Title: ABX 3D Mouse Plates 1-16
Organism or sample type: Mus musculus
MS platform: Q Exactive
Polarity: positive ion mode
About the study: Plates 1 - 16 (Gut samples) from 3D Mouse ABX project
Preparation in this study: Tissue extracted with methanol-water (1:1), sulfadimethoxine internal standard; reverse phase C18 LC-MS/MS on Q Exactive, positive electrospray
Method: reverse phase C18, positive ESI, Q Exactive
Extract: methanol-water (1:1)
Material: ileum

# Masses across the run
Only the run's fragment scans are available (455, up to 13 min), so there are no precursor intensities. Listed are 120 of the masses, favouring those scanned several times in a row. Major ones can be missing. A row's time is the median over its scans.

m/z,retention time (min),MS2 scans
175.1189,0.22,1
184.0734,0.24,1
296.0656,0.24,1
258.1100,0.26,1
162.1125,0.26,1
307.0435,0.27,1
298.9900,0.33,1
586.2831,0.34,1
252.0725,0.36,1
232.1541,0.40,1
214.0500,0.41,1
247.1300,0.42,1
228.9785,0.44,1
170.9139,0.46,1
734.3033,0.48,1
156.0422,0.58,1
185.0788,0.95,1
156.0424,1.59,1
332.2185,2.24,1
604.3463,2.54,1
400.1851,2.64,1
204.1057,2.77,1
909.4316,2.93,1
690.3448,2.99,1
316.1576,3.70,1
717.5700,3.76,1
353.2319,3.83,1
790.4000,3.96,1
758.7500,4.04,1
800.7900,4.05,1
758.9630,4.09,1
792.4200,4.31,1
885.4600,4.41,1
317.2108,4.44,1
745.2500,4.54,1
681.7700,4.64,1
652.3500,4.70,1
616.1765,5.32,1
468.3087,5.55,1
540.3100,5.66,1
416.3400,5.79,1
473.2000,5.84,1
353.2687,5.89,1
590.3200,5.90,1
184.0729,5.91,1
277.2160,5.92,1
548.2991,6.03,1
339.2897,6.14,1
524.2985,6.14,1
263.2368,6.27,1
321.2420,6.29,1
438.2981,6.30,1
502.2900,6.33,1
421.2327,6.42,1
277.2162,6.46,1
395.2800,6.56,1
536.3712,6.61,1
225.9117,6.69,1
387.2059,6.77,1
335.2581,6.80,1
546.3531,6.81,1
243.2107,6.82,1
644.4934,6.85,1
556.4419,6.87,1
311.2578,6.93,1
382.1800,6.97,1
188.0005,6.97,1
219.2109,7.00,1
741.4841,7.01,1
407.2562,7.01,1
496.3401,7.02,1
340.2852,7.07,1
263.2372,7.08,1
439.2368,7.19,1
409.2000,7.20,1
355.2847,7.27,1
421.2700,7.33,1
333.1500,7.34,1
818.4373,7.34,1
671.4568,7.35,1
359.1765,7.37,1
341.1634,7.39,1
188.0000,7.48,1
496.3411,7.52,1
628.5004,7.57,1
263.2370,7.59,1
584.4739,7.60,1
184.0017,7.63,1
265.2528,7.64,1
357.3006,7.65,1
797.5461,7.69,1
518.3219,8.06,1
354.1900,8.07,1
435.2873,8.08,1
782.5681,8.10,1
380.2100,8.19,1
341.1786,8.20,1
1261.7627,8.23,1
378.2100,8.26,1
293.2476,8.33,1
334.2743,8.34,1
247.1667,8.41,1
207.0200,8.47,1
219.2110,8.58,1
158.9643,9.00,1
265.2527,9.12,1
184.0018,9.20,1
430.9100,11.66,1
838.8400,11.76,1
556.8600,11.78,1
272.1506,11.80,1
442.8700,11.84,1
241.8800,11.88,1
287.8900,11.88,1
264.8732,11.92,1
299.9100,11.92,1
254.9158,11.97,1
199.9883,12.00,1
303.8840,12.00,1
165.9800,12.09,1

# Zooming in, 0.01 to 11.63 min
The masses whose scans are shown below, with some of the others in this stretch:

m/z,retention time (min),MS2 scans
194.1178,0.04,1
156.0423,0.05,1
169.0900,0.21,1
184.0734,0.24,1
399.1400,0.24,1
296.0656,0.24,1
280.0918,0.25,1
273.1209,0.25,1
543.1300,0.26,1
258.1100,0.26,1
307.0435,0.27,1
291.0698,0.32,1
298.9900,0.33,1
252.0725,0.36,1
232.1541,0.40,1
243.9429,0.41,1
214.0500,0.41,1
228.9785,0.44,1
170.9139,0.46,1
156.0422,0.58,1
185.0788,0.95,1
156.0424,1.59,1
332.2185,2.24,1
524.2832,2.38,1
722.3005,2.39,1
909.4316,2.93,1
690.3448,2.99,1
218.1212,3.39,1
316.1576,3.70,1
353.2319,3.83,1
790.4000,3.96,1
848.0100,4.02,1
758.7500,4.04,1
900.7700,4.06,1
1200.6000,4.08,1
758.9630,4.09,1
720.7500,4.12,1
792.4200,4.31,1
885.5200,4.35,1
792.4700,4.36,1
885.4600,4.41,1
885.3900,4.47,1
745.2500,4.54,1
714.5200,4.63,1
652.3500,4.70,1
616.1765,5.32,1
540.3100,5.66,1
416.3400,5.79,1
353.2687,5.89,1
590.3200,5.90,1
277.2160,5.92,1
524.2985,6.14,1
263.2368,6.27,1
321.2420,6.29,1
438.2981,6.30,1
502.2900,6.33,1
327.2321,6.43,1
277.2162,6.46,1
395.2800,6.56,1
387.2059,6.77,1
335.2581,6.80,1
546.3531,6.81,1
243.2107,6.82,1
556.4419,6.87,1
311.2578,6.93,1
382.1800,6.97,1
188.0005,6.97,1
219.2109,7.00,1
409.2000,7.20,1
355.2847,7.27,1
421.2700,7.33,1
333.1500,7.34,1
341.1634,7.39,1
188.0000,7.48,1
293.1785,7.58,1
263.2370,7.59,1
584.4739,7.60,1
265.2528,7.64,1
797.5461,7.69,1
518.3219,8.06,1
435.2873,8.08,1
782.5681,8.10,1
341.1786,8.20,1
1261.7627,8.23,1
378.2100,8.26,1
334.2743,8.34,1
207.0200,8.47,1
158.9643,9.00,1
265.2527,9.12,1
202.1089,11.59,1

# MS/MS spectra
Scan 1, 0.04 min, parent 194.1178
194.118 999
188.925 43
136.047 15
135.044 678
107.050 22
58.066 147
Tentatively (4-carboxyphenyl)methyl-trimethylazanium, C[N+](C)(C)Cc1ccc(C(=O)O)cc1 (C11H16NO2, [M]+).
Peaks: 58.066 = C3H8N+ | 135.044 = C8H7O2+ (loss of C3H9N) | 194.118 = C11H16NO2+ precursor
Ranked candidates for C11H16NO2 [M]+: (4-carboxyphenyl)methyl-trimethylazanium, C[N+](C)(C)Cc1ccc(C(=O)O)cc1 57% | (3-carboxyphenyl)methyl-trimethylazanium, C[N+](C)(C)Cc1cccc(C(=O)O)c1 6% | none of these 37%

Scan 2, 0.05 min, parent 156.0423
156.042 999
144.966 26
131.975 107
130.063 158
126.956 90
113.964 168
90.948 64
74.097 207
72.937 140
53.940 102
Likely inorganic or metal-containing ion. A better scan would help confirm this.

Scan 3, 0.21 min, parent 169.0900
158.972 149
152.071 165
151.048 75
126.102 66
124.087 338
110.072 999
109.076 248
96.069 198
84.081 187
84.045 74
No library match. No formula scored well.

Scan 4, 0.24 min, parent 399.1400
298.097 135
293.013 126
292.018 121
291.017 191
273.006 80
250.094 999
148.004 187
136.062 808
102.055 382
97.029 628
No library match. No formula scored well. Low-mass fragments fit 136.062 C5H6N5+, 102.055 C4H8NO2+, 97.029 C5H5O2+.

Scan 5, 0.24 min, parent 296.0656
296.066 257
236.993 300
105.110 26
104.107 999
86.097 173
Likely Glycero-3-phosphocholine, C[N+](C)(C)CCOP(=O)([O-])OCC(O)CO (C8H20NO6P, [M+K]+).
Peaks: 86.097 = C5H12N+ | 104.107 = C5H14NO+ choline | 236.993 = C5H11KO6P+ (*CCOP(=O)([O-])OCC(O)CO) | 296.066 = C8H20KNO6P+ precursor
Ranked candidates for C8H20NO6P [M+K]+: Glycero-3-phosphocholine, C[N+](C)(C)CCOP(=O)([O-])OCC(O)CO 87% | none of these 13%

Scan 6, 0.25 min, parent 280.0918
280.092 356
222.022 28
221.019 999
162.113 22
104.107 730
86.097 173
Comes out with scan 5, and together they fit one molecule, C8H20NO6P, as [M+K]+ there and [M+Na]+ here. C8H20NO6P, seen as [M+Na]+; assigned to Glycero-3-phosphocholine, C[N+](C)(C)CCOP(=O)([O-])OCC(O)CO.
Peaks: 86.097 = C5H12N+ | 104.107 = C5H14NO+ choline | 221.019 = C5H11NaO6P+ (*CCOP(=O)([O-])OCC(O)CO) | 280.092 = C8H20NNaO6P+ precursor
Ranked candidates for C8H20NO6P [M+Na]+: Glycero-3-phosphocholine, C[N+](C)(C)CCOP(=O)([O-])OCC(O)CO 98% | none of these 2%

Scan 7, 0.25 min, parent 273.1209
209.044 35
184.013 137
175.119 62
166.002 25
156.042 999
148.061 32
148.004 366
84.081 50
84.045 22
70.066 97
Best ion formula, uncertain: C10H22KN2O4+. This ion alone may not settle the call.
Peaks: 70.066 = C4H8N+ | 84.081 = C5H10N+ | 156.042 = C5H11KNO2+

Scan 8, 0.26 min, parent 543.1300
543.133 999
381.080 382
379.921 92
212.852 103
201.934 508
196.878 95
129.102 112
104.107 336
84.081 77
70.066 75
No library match. No formula scored well. Low-mass fragments fit 129.102 C6H13N2O+, 104.107 C5H14NO+, 84.081 C5H10N+, 70.066 C4H8N+.

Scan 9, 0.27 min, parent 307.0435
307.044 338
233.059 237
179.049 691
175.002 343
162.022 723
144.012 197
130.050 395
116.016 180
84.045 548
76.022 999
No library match. No formula scored well. Neutral losses: C5H8O4 to 175.002. Low-mass fragments fit 130.050 C5H8NO3+, 84.045 C4H6NO+.

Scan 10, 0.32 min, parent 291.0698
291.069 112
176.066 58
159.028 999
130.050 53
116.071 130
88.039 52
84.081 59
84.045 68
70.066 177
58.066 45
[M+Na]+ of C10H12N4O5; a weak lead is Inosine, O=c1nc[nH]c2c1ncn2C1OC(CO)C(O)C1O or something close to it.
Peaks: 58.066 = C3H8N+ | 70.066 = C4H8N+ | 84.045 = C4H6NO+ | 84.081 = C5H10N+ | 88.039 = C3H6NO2+ | 116.071 = C5H10NO2+ | 130.050 = C5H8NO3+ | 159.028 = C5H4N4NaO+ | 176.066 = C5H10N3O4+ | 291.069 = C10H12N4NaO5+ precursor
Ranked candidates for C10H12N4O5 [M+Na]+: Inosine, O=c1nc[nH]c2c1ncn2C1OC(CO)C(O)C1O 42% | O=C1N=CN=C2C1C=NN2C1OC(CO)C(O)C1O 4% | 2-(hydroxymethyl)-5-(7H-purin-6-yloxy)oxolane-3,4-diol, OCC1OC(Oc2ncnc3nc[nH]c23)C(O)C1O 3% | none of these 51%

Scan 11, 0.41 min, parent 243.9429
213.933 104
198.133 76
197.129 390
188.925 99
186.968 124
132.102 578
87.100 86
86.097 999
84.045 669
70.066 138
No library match. No formula scored well. Neutral losses: CH2O to 213.933.

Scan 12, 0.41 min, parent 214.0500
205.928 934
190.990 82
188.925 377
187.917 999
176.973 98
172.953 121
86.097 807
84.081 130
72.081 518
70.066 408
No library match. No formula scored well. Low-mass fragments fit 72.081 C4H10N+, 70.066 C4H8N+.

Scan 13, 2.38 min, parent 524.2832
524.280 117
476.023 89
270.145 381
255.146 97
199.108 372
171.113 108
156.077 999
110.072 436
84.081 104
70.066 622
Likely formula C23H37N7O7 ([M+H]+, ion C23H38N7O7+). Class: Polypeptides.
Peaks: 70.066 = C4H8N+ | 84.081 = C5H10N+ | 110.072 = C5H8N3+ | 156.077 = C6H10N3O2+ | 171.113 = C8H15N2O2+ | 199.108 = C9H15N2O3+ | 255.146 = C11H19N4O3+ | 270.145 = C12H20N3O4+ | 524.280 = C23H38N7O7+ precursor
Ranked candidates for C23H37N7O7 [M+H]+: CC(NC(=O)C1CCCN1C(=O)C(N)C(C)O)C(=O)NC(C(=O)NC(Cc1cnc[nH]1)C(=O)O)C(C)C (in silico) 18% | none of these 82%

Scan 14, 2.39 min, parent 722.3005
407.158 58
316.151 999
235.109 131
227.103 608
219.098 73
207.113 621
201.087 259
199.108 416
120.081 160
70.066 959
Likely formula C31H43N7O13 ([M+H]+, ion C31H44N7O13+).
Peaks: 70.066 = C4H8N+ | 120.081 = C8H10N+ | 199.108 = C9H15N2O3+ | 201.087 = C8H13N2O4+ | 207.113 = C11H15N2O2+ | 219.098 = C8H15N2O5+ | 227.103 = C10H15N2O4+ | 235.109 = C12H15N2O3+ | 407.158 = C18H23N4O7+
Ranked candidates for C31H43N7O13 [M+H]+: CC(NC(=O)C(CCC(=O)O)NC(=O)C1CCCN1C(=O)C(CC(=O)O)NC(=O)CNC(=O)C(Cc1ccccc1)NC(=O)C(N)CO)C(=O)O (in silico) 17% | none of these 83%

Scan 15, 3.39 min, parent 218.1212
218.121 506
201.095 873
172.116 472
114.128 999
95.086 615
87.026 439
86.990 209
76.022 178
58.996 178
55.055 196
Likely formula C10H19NO2S ([M+H]+, ion C10H20NO2S+).
Peaks: 55.055 = C4H7+ | 58.996 = C2H3S+ | 76.022 = C2H6NS+ | 86.990 = C3H3OS+ | 87.026 = C4H7S+ | 95.086 = C7H11+ | 114.128 = C7H16N+ | 172.116 = C9H18NS+ (loss of CH2O2) | 201.095 = C10H17O2S+ (loss of NH3) | 218.121 = C10H20NO2S+ precursor
Ranked candidates for C10H19NO2S [M+H]+: 2-hexyl-1,3-thiazolidine-4-carboxylic acid, CCCCCCC1NC(C(=O)O)CS1 38% | none of these 62%

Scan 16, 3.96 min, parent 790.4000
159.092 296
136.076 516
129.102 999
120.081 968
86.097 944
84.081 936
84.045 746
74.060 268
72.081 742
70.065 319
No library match. No formula scored well. Low-mass fragments fit 159.092 C10H11N2+, 136.076 C8H10NO+, 129.102 C6H13N2O+, 120.081 C8H10N+, 86.097 C5H12N+, 84.081 C5H10N+, 84.045 C4H6NO+, 74.060 C3H8NO+, 72.081 C4H10N+, 70.065 C4H8N+.

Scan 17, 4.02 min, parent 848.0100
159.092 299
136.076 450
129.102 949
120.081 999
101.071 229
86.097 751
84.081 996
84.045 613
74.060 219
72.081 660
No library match. No formula scored well. Low-mass fragments fit 159.092 C10H11N2+, 136.076 C8H10NO+, 129.102 C6H13N2O+, 120.081 C8H10N+, 101.071 C4H9N2O+, 86.097 C5H12N+, 84.081 C5H10N+, 84.045 C4H6NO+, 74.060 C3H8NO+, 72.081 C4H10N+.

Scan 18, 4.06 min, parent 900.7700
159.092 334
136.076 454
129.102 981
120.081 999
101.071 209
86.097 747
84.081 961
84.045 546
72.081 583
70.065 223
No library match. No formula scored well. Low-mass fragments fit 159.092 C10H11N2+, 136.076 C8H10NO+, 129.102 C6H13N2O+, 120.081 C8H10N+, 101.071 C4H9N2O+, 86.097 C5H12N+, 84.081 C5H10N+, 84.045 C4H6NO+, 72.081 C4H10N+, 70.065 C4H8N+.

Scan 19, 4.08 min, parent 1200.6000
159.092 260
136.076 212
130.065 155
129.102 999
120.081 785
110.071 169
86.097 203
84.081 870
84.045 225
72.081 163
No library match. No formula scored well. Low-mass fragments fit 159.092 C10H11N2+, 136.076 C8H10NO+, 130.065 C9H8N+, 129.102 C6H13N2O+, 120.081 C8H10N+, 110.071 C5H8N3+, 86.097 C5H12N+, 84.081 C5H10N+, 84.045 C4H6NO+, 72.081 C4H10N+.

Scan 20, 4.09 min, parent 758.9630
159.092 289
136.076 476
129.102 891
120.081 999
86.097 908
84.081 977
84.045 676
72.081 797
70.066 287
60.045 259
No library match. No formula scored well. Low-mass fragments fit 159.092 C10H11N2+, 136.076 C8H10NO+, 129.102 C6H13N2O+, 120.081 C8H10N+, 86.097 C5H12N+, 84.081 C5H10N+, 84.045 C4H6NO+, 72.081 C4H10N+, 70.066 C4H8N+, 60.045 C2H6NO+.

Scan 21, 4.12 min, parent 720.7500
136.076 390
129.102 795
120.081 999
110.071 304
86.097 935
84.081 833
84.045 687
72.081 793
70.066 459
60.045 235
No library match. No formula scored well. Low-mass fragments fit 136.076 C8H10NO+, 129.102 C6H13N2O+, 120.081 C8H10N+, 110.071 C5H8N3+, 86.097 C5H12N+, 84.081 C5H10N+, 84.045 C4H6NO+, 72.081 C4H10N+, 70.066 C4H8N+, 60.045 C2H6NO+.

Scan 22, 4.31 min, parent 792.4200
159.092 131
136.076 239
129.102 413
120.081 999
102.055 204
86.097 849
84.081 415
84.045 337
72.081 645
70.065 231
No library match. No formula scored well. Low-mass fragments fit 159.092 C10H11N2+, 136.076 C8H10NO+, 129.102 C6H13N2O+, 120.081 C8H10N+, 102.055 C4H8NO2+, 86.097 C5H12N+, 84.081 C5H10N+, 84.045 C4H6NO+, 72.081 C4H10N+, 70.065 C4H8N+.

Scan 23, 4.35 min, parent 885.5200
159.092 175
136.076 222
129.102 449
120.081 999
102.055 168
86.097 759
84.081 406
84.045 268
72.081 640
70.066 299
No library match. No formula scored well. Low-mass fragments fit 159.092 C10H11N2+, 136.076 C8H10NO+, 129.102 C6H13N2O+, 120.081 C8H10N+, 102.055 C4H8NO2+, 86.097 C5H12N+, 84.081 C5H10N+, 84.045 C4H6NO+, 72.081 C4H10N+, 70.066 C4H8N+.

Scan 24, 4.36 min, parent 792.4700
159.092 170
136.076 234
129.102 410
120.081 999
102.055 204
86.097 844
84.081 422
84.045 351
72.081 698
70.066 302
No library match. No formula scored well. Low-mass fragments fit 159.092 C10H11N2+, 136.076 C8H10NO+, 129.102 C6H13N2O+, 120.081 C8H10N+, 102.055 C4H8NO2+, 86.097 C5H12N+, 84.081 C5H10N+, 84.045 C4H6NO+, 72.081 C4H10N+, 70.066 C4H8N+.

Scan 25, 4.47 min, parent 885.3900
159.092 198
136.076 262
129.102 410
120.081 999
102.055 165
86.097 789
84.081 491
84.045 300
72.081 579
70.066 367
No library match. No formula scored well. Low-mass fragments fit 159.092 C10H11N2+, 136.076 C8H10NO+, 129.102 C6H13N2O+, 120.081 C8H10N+, 102.055 C4H8NO2+, 86.097 C5H12N+, 84.081 C5H10N+, 84.045 C4H6NO+, 72.081 C4H10N+, 70.066 C4H8N+.

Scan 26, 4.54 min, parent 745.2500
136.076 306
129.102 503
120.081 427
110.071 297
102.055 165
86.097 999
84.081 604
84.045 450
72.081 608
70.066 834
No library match. No formula scored well. Low-mass fragments fit 136.076 C8H10NO+, 129.102 C6H13N2O+, 120.081 C8H10N+, 110.071 C5H8N3+, 102.055 C4H8NO2+, 86.097 C5H12N+, 84.081 C5H10N+, 84.045 C4H6NO+, 72.081 C4H10N+, 70.066 C4H8N+.

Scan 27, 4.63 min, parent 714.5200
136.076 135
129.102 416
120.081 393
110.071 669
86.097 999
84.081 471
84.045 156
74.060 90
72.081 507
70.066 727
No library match. Formula candidates: C45H68N3O4+ 0.13. Low-mass fragments fit 136.076 C8H10NO+, 129.102 C6H13N2O+, 120.081 C8H10N+, 110.071 C5H8N3+, 86.097 C5H12N+, 84.081 C5H10N+, 84.045 C4H6NO+, 74.060 C3H8NO+, 72.081 C4H10N+, 70.066 C4H8N+.

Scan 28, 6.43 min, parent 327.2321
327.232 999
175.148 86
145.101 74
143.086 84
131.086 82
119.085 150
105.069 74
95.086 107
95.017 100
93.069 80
Ion formula C22H31O2+; adduct and structure open.
Peaks: 93.069 = C7H9+ | 95.086 = C7H11+ | 105.069 = C8H9+ | 119.085 = C9H11+ | 131.086 = C10H11+ | 143.086 = C11H11+ | 145.101 = C11H13+ | 175.148 = C13H19+ | 327.232 = C22H31O2+ precursor
Ranked candidates: CC(C=CC1=C(C)C2CCC2CC1(C)C)=CC=CC(C)=CC(=O)O as [M+H]+ 11% | CCOC(=O)C=C(C)C=CC=C(C)C=CC1=C(C)CC=CC1(C)C as [M+H]+ 10% | CC(C=CC1=C(C)CCCC1(C)C)=CC=CC(C)=CCOC(=O)CO as [M+H-H2O]+ 8% | CC(=O)OCC=C(C)C=CC=C(C)C#CC1=C(C)CCCC1(C)C as [M+H]+ 6% | none of these 65%

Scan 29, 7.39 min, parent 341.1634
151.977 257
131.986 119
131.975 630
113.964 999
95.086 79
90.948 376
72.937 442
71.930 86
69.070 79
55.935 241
Probably not a sample metabolite as such: iron adduct ion, FeC16H31NO3+.

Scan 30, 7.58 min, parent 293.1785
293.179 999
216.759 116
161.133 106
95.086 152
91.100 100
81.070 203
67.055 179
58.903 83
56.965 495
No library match. No formula scored well. Low-mass fragments fit 161.133 C12H17+, 95.086 C7H11+, 81.070 C6H9+, 67.055 C5H7+.

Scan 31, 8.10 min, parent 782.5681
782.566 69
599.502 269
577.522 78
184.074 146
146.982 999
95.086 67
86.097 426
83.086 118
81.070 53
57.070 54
[M+Na]+ of PC 34:1, C42H82NO8P.
Peaks: 57.070 = C4H9+ | 81.070 = C6H9+ | 83.086 = C6H11+ | 86.097 = C5H12N+ | 95.086 = C7H11+ | 146.982 = C2H5NaO4P+ | 782.566 = C42H82NNaO8P+ precursor

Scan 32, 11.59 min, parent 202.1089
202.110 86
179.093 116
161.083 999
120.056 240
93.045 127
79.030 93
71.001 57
Ion formula C10H12N5+; adduct and structure open.
Peaks: 79.030 = C4H3N2+ | 93.045 = C5H5N2+ | 120.056 = C6H6N3+ (loss of C4H6N2) | 161.083 = C8H9N4+ (loss of C2H3N) | 202.110 = C10H12N5+ precursor

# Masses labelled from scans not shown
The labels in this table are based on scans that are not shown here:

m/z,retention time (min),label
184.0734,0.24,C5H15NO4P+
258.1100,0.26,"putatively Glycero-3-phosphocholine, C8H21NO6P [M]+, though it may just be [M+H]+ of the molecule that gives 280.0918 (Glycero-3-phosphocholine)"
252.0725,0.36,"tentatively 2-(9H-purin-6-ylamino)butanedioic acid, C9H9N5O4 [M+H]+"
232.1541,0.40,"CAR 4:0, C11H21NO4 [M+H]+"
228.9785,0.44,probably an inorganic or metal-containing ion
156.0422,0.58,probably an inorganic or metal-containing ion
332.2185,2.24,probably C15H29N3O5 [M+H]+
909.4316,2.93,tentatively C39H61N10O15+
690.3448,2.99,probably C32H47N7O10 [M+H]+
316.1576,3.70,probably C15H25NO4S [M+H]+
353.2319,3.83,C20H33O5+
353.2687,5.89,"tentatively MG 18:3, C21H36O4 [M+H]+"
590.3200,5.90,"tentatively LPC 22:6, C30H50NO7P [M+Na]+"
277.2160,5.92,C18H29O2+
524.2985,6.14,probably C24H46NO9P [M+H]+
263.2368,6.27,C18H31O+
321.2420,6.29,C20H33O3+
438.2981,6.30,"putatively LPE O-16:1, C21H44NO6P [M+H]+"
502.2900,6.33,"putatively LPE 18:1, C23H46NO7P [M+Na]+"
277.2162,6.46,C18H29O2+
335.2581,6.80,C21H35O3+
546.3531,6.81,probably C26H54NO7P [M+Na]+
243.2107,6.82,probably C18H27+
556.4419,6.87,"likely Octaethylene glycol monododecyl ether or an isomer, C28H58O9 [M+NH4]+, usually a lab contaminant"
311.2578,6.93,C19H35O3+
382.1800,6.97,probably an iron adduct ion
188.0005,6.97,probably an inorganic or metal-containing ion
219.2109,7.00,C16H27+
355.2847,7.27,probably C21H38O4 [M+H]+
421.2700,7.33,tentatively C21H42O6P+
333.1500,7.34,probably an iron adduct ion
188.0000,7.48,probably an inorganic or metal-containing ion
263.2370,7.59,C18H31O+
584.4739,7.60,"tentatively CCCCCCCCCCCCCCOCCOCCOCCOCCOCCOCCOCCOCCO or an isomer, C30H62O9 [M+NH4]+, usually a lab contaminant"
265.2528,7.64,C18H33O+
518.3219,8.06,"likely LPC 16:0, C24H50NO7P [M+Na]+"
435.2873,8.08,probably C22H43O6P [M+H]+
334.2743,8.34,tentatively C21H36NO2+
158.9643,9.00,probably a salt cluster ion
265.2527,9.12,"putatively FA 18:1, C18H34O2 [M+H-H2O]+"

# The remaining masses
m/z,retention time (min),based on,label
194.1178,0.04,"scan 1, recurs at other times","tentatively (4-carboxyphenyl)methyl-trimethylazanium, C11H16NO2 [M]+, usually a lab contaminant (perhaps background, or a peak's tail)"
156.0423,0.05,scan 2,probably an inorganic or metal-containing ion
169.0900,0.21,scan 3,unknown
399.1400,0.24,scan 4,unknown
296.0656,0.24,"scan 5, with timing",probably [M+K]+ of the molecule that gives 280.0918 (Glycero-3-phosphocholine)
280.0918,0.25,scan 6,"Glycero-3-phosphocholine, C8H20NO6P [M+Na]+"
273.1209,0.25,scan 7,tentatively C10H22KN2O4+
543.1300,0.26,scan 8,unknown
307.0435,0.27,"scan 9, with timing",probably [M+K]+ of the molecule that gives 291.0698 (tentatively Inosine or an isomer)
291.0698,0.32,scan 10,"tentatively Inosine or an isomer, C10H12N4O5 [M+Na]+"
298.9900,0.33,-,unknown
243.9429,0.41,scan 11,unknown
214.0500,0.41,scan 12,unknown
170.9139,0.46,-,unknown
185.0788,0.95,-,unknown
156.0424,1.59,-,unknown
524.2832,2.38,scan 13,probably C23H37N7O7 [M+H]+
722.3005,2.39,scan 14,probably C31H43N7O13 [M+H]+
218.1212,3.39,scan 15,probably C10H19NO2S [M+H]+
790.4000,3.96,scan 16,unknown
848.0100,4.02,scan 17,unknown
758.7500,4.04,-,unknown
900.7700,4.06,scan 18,unknown
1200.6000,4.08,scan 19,unknown
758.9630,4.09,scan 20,unknown
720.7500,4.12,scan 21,unknown
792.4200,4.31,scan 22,unknown
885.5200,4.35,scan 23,unknown
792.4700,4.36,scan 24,unknown
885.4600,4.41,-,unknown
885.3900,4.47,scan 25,unknown
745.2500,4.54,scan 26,unknown
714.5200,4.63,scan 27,unknown
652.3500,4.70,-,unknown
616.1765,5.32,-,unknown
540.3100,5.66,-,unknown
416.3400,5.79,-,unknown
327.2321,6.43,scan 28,C22H31O2+
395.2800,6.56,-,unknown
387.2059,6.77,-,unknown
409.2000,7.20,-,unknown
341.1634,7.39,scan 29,probably an iron adduct ion
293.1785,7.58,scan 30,unknown
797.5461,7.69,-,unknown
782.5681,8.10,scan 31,"PC 34:1, C42H82NO8P [M+Na]+"
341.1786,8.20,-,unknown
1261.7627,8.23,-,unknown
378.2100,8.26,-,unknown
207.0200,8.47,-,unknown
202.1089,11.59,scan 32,C10H12N5+

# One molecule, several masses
- At 0.25 min, 2 masses probably come from one molecule, Glycero-3-phosphocholine (C8H20NO6P): 280.0918 [M+Na]+ and 296.0656 [M+K]+.
- At 0.32 min, 2 masses probably come from one molecule, tentatively Inosine or an isomer (C10H12N4O5): 291.0698 [M+Na]+ and 307.0435 [M+K]+.